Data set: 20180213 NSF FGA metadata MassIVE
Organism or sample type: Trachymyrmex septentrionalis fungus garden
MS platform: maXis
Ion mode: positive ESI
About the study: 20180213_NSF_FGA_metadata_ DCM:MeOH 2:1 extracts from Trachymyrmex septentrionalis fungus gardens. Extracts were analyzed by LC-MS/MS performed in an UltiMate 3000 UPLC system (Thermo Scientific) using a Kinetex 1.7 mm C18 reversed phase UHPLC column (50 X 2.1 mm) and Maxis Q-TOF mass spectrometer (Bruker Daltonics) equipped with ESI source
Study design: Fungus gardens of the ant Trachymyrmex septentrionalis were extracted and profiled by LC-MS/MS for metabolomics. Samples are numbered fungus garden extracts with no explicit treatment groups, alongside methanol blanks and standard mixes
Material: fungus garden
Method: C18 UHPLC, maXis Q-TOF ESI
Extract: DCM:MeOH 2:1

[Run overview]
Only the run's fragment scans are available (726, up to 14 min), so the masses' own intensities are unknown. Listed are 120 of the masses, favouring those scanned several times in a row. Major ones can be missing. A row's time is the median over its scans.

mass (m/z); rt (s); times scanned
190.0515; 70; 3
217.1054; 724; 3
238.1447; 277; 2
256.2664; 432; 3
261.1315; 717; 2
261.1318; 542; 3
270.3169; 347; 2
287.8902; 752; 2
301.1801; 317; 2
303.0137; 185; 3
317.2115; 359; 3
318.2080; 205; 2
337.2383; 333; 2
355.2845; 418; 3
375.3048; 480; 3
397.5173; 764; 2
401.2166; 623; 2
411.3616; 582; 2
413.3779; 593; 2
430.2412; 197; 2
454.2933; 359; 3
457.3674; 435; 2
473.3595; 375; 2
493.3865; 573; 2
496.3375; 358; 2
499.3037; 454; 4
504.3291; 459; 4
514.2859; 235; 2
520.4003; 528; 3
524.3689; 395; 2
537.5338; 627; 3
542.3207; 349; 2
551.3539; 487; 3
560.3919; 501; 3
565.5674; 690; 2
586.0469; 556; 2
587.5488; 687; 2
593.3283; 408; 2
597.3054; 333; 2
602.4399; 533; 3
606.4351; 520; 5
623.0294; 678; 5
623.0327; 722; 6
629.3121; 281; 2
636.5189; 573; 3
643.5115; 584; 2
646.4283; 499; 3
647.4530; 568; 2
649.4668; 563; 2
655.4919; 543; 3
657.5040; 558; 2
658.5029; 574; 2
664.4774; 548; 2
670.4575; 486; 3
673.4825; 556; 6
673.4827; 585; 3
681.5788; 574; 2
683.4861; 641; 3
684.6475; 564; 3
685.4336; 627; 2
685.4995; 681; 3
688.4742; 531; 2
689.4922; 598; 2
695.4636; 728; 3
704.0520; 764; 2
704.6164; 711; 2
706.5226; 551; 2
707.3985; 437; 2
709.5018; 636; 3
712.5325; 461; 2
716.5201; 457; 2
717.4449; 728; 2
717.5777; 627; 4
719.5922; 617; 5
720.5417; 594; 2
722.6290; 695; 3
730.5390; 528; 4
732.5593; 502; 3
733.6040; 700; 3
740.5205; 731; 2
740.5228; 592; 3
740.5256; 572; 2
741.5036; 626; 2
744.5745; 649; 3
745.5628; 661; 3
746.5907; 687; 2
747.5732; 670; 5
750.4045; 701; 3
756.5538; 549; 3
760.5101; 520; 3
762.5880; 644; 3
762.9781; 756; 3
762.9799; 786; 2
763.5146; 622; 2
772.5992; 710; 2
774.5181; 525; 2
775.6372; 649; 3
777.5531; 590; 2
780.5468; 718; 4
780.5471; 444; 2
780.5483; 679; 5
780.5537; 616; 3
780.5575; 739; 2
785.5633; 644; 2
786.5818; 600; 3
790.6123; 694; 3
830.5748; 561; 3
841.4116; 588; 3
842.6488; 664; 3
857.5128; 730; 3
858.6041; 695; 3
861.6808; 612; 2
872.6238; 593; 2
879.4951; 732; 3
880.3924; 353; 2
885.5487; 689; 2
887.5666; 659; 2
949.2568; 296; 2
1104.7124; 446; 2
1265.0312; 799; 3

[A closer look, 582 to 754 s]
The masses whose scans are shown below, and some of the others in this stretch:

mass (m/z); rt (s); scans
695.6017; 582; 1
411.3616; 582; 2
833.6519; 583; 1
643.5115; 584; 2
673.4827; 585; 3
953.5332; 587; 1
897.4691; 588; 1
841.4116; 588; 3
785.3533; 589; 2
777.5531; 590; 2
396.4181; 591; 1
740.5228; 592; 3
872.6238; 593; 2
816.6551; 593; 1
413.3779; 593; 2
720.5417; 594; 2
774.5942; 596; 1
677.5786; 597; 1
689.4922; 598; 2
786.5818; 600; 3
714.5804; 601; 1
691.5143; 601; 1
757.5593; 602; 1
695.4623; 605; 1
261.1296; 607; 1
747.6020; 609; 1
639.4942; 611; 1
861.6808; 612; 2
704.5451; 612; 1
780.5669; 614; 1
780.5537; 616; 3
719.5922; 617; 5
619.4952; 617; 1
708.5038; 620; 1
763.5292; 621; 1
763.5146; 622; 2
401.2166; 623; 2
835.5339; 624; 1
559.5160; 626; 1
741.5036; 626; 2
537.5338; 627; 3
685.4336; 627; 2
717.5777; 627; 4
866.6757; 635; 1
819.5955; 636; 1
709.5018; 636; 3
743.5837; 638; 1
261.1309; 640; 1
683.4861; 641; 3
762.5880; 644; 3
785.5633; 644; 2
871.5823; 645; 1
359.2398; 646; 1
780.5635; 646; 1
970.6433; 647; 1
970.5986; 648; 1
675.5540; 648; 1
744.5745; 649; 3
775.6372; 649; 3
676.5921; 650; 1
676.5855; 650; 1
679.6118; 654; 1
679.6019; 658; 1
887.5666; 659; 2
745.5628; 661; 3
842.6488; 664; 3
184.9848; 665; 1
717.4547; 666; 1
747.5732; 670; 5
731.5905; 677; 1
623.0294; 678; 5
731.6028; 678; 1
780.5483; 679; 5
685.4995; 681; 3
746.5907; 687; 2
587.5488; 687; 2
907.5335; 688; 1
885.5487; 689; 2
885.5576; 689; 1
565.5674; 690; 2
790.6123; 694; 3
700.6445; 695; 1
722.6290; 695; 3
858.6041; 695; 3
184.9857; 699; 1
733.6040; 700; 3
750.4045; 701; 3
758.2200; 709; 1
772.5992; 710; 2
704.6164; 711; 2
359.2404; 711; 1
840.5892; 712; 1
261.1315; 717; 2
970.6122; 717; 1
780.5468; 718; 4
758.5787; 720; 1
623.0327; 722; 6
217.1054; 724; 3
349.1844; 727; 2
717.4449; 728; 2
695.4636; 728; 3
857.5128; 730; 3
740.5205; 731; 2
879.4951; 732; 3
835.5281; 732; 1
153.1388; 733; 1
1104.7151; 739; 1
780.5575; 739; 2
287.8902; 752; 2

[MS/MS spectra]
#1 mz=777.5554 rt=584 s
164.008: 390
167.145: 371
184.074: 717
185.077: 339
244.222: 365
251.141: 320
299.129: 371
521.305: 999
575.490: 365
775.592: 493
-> Unknown.

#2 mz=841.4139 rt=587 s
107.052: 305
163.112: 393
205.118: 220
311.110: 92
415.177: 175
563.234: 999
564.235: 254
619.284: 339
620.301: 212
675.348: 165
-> Ion formula probably C49H61O12+. A better scan would help confirm this.

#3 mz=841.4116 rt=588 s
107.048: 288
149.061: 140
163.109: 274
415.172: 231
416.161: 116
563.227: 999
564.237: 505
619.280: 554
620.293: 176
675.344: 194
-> [M+H]+ of C49H60O12; best candidate, uncertain: CC(C)(C)c1cc(CCC(=O)OCC(COC(=O)CCc2ccc(O)cc2)(COC(=O)CCc2ccc(O)cc2)COC(=O)CCc2ccc(O)cc2)cc(C(C)(C)C)c1O.
Possible structures for C49H60O12 [M+H]+ (probability):
- 0.61 CC(C)(C)c1cc(CCC(=O)OCC(COC(=O)CCc2ccc(O)cc2)(COC(=O)CCc2ccc(O)cc2)COC(=O)CCc2ccc(O)cc2)cc(C(C)(C)C)c1O
- 0.39 other
Peaks:
- m/z 675.344 C47H47O4+
- m/z 563.227 C32H35O9+
- m/z 149.061 C9H9O2+
- m/z 107.048 C7H7O+

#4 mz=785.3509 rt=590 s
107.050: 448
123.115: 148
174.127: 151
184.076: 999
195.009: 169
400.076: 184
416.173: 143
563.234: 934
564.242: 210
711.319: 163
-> Low-mass fragments fit 107.050 C7H7O+.

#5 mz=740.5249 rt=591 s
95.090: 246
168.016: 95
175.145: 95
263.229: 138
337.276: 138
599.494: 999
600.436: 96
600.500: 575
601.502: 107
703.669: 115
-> The ion is C41H75NO8P+.
Peaks:
- m/z 600.500 C38H66NO4+
- m/z 600.436 C33H63NO6P+

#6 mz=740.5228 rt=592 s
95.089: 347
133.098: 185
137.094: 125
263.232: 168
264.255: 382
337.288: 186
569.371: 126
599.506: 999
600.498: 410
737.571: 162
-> Fragments are those of a phosphatidylethanolamine. Mass fits PE 36:4, C41H74NO8P, as [M+H]+.
Peaks:
- m/z 600.498 C38H66NO4+
- m/z 599.506 C39H67O4+

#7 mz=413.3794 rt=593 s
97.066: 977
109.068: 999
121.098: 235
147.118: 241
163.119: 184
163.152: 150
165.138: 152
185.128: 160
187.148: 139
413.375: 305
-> Ion formula probably C29H49O+. A better scan would help confirm this. Much of the strong signal is not assigned to this ion.

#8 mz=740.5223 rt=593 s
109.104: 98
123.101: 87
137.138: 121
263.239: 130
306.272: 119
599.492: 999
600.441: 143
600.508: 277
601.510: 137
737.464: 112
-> The ion is C41H75NO8P+.
Peaks:
- m/z 600.508 C35H71NO4P+

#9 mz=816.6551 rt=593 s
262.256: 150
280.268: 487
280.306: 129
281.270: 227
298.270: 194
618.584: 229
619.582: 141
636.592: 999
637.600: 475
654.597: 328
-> Ion C46H90NO10+, likely [M+H]+ of C46H89NO10; structure open. Class: Sphingolipids.
Peaks:
- m/z 654.597 C40H80NO5+
- m/z 636.592 C40H78NO4+
- m/z 619.582 C44H75O+
- m/z 618.584 C40H76NO3+

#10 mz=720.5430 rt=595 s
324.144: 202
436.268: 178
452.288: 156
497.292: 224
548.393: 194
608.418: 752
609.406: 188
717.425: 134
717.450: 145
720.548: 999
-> Candidate ion formulas, none certain: C42H74NO8+ 0.08.

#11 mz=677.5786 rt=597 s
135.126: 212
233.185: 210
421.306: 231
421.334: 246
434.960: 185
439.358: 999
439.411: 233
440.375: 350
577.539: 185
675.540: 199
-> No annotation.

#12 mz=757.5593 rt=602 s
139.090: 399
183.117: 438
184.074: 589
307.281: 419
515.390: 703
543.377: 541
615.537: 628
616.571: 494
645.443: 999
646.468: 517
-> No annotation.

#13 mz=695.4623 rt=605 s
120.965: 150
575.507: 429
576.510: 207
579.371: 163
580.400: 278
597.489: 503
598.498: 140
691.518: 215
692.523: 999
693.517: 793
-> Ion formula probably C37H69NaO8P+. Much of the strong signal is not assigned to this ion.

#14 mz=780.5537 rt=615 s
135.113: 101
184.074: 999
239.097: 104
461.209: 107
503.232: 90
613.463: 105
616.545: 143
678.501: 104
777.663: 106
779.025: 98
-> [M+H]+ of PC 36:5, C44H78NO8P (rule-based lipid annotation).

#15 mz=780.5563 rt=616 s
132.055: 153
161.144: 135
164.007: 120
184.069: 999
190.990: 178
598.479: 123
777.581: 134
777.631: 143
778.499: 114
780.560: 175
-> Ion formula probably C44H79NO8P+.

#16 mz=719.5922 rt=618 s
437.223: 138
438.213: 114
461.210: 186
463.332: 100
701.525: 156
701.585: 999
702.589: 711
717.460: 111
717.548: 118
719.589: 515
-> Precursor loses H2O to 701.585. Candidate ion formulas, none certain: C43H79N2O6+ 0.23.

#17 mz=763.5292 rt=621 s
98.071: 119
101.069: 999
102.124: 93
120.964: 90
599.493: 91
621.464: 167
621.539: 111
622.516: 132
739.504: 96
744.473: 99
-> Ion formula probably C44H76O8P+. Another ion of the same compound would help confirm this. Much of the strong signal is not assigned to this ion.

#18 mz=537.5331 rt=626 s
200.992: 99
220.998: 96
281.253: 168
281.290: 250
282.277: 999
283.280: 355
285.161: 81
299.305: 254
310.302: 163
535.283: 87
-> Ion C34H69N2O2+, likely [M+H]+ of C34H68N2O2; structure open.
Possible structures for C34H68N2O2 [M+H]+ (probability):
- 0.29 N-[2-(hexadecanoylamino)ethyl]hexadecanamide, CCCCCCCCCCCCCCCC(=O)NCCNC(=O)CCCCCCCCCCCCCCC
- 0.03 2-hexyl-N-[2-(2-hexyldecanoylamino)ethyl]decanamide, CCCCCCCCC(CCCCCC)C(=O)NCCNC(=O)C(CCCCCC)CCCCCCCC
- 0.68 other
Peaks:
- m/z 299.305 C18H39N2O+
- m/z 282.277 C18H36NO+

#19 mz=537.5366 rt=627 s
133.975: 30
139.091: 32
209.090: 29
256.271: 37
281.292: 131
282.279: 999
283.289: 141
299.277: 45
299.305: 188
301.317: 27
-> [M+H]+ of C34H68N2O2; a weak lead is N-[2-(hexadecanoylamino)ethyl]hexadecanamide, CCCCCCCCCCCCCCCC(=O)NCCNC(=O)CCCCCCCCCCCCCCC or something close to it.
Peaks:
- m/z 299.305 C18H39N2O+
- m/z 282.279 C18H36NO+
- m/z 281.292 C18H37N2+

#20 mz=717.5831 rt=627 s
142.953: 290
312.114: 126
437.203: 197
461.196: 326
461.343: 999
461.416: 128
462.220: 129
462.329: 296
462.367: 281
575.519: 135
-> Ion formula probably C41H82O7P+. A better scan would help confirm this.

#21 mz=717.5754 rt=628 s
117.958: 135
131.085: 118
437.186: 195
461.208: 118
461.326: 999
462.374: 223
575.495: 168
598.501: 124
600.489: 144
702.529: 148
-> Ion formula probably C41H82O7P+. A better scan would help confirm this.

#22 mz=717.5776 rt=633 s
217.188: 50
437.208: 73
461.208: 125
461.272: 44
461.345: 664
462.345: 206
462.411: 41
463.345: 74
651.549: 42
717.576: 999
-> Ion formula probably C41H82O7P+.

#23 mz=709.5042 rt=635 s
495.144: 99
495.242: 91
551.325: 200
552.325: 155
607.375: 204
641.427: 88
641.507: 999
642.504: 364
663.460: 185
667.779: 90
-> Ion formula probably C37H74O10P+.
Peaks:
- m/z 663.460 C35H68O9P+ (loss of C2H6O)

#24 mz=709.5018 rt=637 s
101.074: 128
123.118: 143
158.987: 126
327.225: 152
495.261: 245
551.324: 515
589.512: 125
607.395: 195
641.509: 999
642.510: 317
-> Ion formula probably C37H74O10P+. Another ion of the same compound would help confirm this.

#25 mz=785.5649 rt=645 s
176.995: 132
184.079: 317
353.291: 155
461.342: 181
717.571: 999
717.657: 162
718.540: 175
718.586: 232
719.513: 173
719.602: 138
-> Ion formula probably C42H83NaO9P+.
Peaks:
- m/z 719.513 C37H77NaO9P+ (loss of C5H6)
- m/z 461.342 C25H50O5P+

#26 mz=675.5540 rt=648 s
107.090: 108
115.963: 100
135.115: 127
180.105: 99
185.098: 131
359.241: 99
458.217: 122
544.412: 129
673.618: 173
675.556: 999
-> Ion formula probably C42H75O6+.

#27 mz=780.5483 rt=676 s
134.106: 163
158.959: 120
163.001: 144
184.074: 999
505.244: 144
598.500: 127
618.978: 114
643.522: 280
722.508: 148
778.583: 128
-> Tentatively the lipid PC 36:5 (C44H78NO8P, [M+H]+).
Peaks:
- m/z 722.508 C41H73NO7P+ (loss of C3H6O)
- m/z 643.522 C41H72O3P+
- m/z 163.001 CH8O7P+

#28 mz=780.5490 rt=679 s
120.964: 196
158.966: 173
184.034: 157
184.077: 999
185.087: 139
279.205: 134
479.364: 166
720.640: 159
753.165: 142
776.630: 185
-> Ion C44H79NO8P+, likely [M+H]+ of C44H78NO8P; structure open.
Peaks:
- m/z 479.364 C29H52O3P+
- m/z 184.077 C12H10NO+

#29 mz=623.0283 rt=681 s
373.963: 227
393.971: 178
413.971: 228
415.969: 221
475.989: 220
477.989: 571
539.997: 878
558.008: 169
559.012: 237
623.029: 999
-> Precursor loses CH2O2 + H2O to 559.012.

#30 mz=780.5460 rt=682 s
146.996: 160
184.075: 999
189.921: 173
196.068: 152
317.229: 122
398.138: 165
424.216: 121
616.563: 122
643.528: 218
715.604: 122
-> Tentatively the lipid PC 36:5 (C44H78NO8P, [M+H]+). A better scan would help confirm this.
Peaks:
- m/z 643.528 C41H71O5+
- m/z 616.563 C40H74NO3+
- m/z 317.229 C17H33O5+
- m/z 184.075 C12H10NO+

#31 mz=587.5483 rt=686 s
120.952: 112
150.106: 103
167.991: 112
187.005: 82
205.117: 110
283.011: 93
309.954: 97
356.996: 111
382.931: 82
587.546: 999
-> The ion is C36H72N2NaO2+. Another ion of the same compound would help confirm this.

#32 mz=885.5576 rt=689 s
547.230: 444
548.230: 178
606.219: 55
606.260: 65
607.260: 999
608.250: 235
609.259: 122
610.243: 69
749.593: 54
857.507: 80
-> Ion formula probably C55H73N4O6+. A better scan would help confirm this.

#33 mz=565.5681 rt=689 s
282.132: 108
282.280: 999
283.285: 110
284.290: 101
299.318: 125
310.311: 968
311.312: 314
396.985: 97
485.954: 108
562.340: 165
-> [M+H]+ of C36H72N2O2; a weak lead is N-[2-(hexadecanoylamino)ethyl]octadecanamide, CCCCCCCCCCCCCCCCCC(=O)NCCNC(=O)CCCCCCCCCCCCCCC or something close to it. A better scan would help confirm this.
Peaks:
- m/z 310.311 C20H40NO+
- m/z 282.280 C18H36NO+

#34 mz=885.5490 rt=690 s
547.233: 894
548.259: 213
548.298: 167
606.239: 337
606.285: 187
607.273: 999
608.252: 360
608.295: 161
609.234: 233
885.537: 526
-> Ion formula probably C55H73N4O6+.
Possible structures for C55H72N4O6 [M+H]+ (probability):
- 0.14 Pheophytin-b, C=Cc1c(C)c2cc3nc(c4c5[nH]c(cc6nc(cc1[nH]2)C(C=O)=C6CC)c(C)c5C(=O)C4C(=O)OC)C(CCC(=O)OCC=C(C)CCCC(C)CCCC(C)CCCC(C)C)C3C
- 0.04 C=CC1=C(C)c2cc3[nH]c(c4c5nc(cc6[nH]c(cc1n2)c(C=O)c6CC)C(C)=C5C(=O)C4C(=O)OC)C(CCC(=O)OCC=C(C)CCCC(C)CCCC(C)CCCC(C)C)C3C
- 0.82 other
Peaks:
- m/z 608.295 C38H42NO6+
- m/z 606.285 C38H40NO6+
- m/z 547.233 C33H31N4O4+

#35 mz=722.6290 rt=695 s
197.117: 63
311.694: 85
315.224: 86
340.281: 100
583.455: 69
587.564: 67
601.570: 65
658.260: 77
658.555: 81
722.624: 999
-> Ion formula probably C42H85NNaO6+. Another ion of the same compound would help confirm this.

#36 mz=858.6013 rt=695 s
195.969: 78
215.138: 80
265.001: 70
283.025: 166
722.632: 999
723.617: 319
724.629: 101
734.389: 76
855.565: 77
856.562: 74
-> Tentatively the lipid PC 42:7;O (C50H86NO9P, [M+H-H2O]+). A better scan would help confirm this.

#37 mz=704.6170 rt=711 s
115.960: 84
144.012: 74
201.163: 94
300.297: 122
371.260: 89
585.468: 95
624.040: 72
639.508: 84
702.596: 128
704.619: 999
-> The ion is C42H83NNaO5+. Another ion of the same compound would help confirm this.

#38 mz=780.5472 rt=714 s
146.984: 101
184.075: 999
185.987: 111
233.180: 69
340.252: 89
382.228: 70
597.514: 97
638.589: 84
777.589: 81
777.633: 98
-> Ion C44H79NO8P+, likely [M+H]+ of C44H78NO8P; structure open.
Peaks:
- m/z 638.589 C43H76NO2+
- m/z 184.075 C12H10NO+
- m/z 146.984 C4H4O4P+

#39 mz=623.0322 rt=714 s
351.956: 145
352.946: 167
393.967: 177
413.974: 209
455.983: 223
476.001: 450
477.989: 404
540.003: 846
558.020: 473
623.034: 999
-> Unassigned.

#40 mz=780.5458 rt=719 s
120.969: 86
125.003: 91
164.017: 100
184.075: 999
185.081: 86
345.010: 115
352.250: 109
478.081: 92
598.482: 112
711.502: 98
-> Ion C44H79NO8P+, likely [M+H]+ of C44H78NO8P; structure open. A better scan would help confirm this.
Peaks:
- m/z 352.250 C20H34NO4+
- m/z 184.075 C12H10NO+
- m/z 120.969 C2H2O4P+

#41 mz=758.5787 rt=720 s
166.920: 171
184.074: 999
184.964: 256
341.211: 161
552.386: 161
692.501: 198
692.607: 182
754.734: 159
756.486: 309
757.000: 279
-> Tentatively the lipid SM 36:4;O3 (C41H77N2O7P, [M+NH4]+).

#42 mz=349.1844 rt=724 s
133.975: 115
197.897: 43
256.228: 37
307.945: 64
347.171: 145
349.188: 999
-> Ion formula probably C16H29O8+.

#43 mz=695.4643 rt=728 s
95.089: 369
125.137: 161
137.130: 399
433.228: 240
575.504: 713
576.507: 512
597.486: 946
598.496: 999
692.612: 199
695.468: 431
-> Ion formula probably C37H69NaO8P+.
Peaks:
- m/z 597.486 C37H66NaO4+ (loss of H3PO4)
- m/z 575.504 C35H68NaO4+
- m/z 433.228 C19H39NaO7P+

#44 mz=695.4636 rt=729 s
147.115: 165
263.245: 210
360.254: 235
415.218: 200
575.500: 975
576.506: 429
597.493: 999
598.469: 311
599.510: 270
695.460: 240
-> Ion formula probably C37H69NaO8P+.

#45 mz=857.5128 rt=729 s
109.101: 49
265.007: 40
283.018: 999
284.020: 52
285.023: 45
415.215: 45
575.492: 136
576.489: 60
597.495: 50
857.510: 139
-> Ion C43H79NaO13P+, likely [M+Na]+ of C43H79O13P; structure open.
Peaks:
- m/z 857.510 C43H79NaO13P+ (precursor)
- m/z 109.101 C8H13+

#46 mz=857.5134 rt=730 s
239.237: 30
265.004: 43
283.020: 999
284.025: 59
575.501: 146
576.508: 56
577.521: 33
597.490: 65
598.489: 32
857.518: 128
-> Ion C43H79NaO13P+, likely [M+Na]+ of C43H79O13P; structure open.
Peaks:
- m/z 857.518 C43H79NaO13P+ (precursor)
- m/z 597.490 C39H65O4+

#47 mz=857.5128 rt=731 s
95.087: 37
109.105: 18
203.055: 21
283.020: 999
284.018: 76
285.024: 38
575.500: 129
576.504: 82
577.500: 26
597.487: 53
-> Ion C43H79NaO13P+, likely [M+Na]+ of C43H79O13P; structure open. Class: Glycerophospholipids.

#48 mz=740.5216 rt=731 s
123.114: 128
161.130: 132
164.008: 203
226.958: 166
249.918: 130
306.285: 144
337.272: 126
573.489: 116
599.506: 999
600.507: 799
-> The ion is C41H75NO8P+.
Peaks:
- m/z 600.507 C35H71NO4P+
- m/z 599.506 C39H67O4+
- m/z 573.489 C37H65O4+
- m/z 337.272 C21H37O3+

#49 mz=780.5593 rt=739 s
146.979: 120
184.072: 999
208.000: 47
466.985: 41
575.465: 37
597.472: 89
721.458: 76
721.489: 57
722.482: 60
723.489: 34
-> Likely the lipid PC 36:5 (C44H78NO8P, [M+H]+). A better scan would help confirm this.
Peaks:
- m/z 208.000 C5H7NO6P+
- m/z 184.072 C5H15NO4P+

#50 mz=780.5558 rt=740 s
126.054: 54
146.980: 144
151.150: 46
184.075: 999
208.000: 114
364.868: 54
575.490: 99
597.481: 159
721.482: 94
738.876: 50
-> Likely the lipid PC 36:5 (C44H78NO8P, [M+H]+).
Peaks:
- m/z 721.482 C41H70O8P+ (loss of C3H9N)
- m/z 208.000 C5H7NO6P+
- m/z 184.075 C12H10NO+
- m/z 126.054 C6H8NO2+

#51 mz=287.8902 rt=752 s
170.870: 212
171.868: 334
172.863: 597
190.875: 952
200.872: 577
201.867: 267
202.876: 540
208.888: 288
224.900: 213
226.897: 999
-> Ion formula probably C4H5Cl2KNO5S+. A better scan would help confirm this.
Peaks:
- m/z 224.900 C3H3ClKO5S+ (loss of CH2ClN)
- m/z 172.863 Cl2KO2S+

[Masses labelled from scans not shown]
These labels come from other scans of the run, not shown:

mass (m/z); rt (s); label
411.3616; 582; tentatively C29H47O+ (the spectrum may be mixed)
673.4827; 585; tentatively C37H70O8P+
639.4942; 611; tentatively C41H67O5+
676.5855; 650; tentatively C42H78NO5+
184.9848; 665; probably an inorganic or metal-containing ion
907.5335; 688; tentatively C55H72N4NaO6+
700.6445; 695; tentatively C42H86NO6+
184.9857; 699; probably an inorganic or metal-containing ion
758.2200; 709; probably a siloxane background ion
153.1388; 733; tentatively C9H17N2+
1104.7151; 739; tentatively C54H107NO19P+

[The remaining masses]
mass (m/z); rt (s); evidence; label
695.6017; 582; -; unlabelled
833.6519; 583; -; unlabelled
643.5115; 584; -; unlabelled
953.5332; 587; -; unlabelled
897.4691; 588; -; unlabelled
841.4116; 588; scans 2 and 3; tentatively CC(C)(C)c1cc(CCC(=O)OCC(COC(=O)CCc2ccc(O)cc2)(COC(=O)CCc2ccc(O)cc2)COC(=O)CCc2ccc(O)cc2)cc(C(C)(C)C)c1O, C49H60O12 [M+H]+, usually a lab contaminant
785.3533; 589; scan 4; unlabelled
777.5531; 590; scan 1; unlabelled
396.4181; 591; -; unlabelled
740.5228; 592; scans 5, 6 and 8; PE 36:4, C41H74NO8P [M+H]+
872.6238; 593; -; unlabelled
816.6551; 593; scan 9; probably C46H89NO10 [M+H]+
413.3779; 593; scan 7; tentatively C29H49O+ (the spectrum may be mixed)
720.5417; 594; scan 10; unlabelled
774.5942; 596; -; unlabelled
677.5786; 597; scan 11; unlabelled
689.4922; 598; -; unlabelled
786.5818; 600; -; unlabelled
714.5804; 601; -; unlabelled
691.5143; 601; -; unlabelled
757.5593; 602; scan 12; unlabelled
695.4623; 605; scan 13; tentatively C37H69NaO8P+ (the spectrum may be mixed)
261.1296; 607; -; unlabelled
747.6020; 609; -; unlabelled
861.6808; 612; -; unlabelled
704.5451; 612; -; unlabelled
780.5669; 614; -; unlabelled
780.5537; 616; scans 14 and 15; PC 36:5, C44H78NO8P [M+H]+
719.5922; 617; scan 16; unlabelled
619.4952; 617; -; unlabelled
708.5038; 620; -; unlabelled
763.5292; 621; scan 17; tentatively C44H76O8P+ (the spectrum may be mixed)
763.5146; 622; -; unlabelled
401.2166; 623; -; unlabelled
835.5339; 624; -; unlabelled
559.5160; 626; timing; probably [M+Na]+ of the molecule that gives 537.5338 (tentatively N-[2-(hexadecanoylamino)ethyl]hexadecanamide or an isomer), usually a lab contaminant
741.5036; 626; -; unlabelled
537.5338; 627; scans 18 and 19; tentatively N-[2-(hexadecanoylamino)ethyl]hexadecanamide or an isomer, C34H68N2O2 [M+H]+, usually a lab contaminant
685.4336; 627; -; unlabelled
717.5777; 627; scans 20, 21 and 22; tentatively C41H82O7P+
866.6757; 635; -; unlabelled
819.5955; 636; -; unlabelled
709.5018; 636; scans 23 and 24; tentatively C37H74O10P+
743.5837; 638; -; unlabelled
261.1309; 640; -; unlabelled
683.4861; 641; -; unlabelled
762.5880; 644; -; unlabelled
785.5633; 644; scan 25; tentatively C42H83NaO9P+
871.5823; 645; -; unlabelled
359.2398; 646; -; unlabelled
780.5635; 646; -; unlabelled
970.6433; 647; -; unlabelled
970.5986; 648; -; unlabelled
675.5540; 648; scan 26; tentatively C42H75O6+
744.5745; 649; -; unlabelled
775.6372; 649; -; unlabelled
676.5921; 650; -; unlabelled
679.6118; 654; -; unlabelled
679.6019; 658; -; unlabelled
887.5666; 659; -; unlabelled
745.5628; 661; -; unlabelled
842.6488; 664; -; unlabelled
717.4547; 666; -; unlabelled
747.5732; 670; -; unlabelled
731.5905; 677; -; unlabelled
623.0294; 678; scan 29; unlabelled
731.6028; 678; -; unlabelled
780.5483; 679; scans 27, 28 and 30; tentatively PC 36:5, C44H78NO8P [M+H]+
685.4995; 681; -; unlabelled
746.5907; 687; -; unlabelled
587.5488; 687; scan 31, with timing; probably [M+Na]+ of the molecule that gives 565.5674 (tentatively N-[2-(hexadecanoylamino)ethyl]octadecanamide or an isomer), usually a lab contaminant
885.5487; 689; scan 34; tentatively C55H73N4O6+
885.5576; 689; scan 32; tentatively C55H73N4O6+
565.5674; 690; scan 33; tentatively N-[2-(hexadecanoylamino)ethyl]octadecanamide or an isomer, C36H72N2O2 [M+H]+, usually a lab contaminant
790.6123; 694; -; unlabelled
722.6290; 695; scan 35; tentatively C42H85NNaO6+
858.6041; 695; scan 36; tentatively PC 42:7;O, C50H86NO9P [M+H-H2O]+
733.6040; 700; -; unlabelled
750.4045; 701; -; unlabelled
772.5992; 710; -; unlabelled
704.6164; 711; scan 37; probably C42H83NNaO5+
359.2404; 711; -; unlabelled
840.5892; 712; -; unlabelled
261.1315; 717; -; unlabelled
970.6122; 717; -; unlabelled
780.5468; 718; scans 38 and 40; probably C44H78NO8P [M+H]+
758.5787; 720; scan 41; tentatively SM 36:4;O3, C41H77N2O7P [M+NH4]+
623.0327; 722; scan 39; unlabelled
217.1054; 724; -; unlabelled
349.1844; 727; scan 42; tentatively C16H29O8+
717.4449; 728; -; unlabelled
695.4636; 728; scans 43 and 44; tentatively C37H69NaO8P+
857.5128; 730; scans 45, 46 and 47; probably C43H79O13P [M+Na]+
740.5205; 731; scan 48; C41H75NO8P+
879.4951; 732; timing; probably [M+2Na-H]+ of the molecule that gives 857.5128 (C43H79O13P)
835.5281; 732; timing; probably [M+H]+ of the molecule that gives 857.5128 (C43H79O13P)
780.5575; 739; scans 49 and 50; likely PC 36:5, C44H78NO8P [M+H]+
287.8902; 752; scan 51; tentatively C4H5Cl2KNO5S+

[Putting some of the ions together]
- At 627 s, 2 masses probably come from one molecule, tentatively N-[2-(hexadecanoylamino)ethyl]hexadecanamide or an isomer (C34H68N2O2), usually a lab contaminant: 537.5338 [M+H]+ and 559.5160 [M+Na]+.
- At 690 s, 2 masses probably come from one molecule, tentatively N-[2-(hexadecanoylamino)ethyl]octadecanamide or an isomer (C36H72N2O2), usually a lab contaminant: 565.5674 [M+H]+ and 587.5488 [M+Na]+.
- At 730 s, 3 masses probably come from one molecule, C43H79O13P: 857.5128 [M+Na]+, 835.5281 [M+H]+ and 879.4951 [M+2Na-H]+.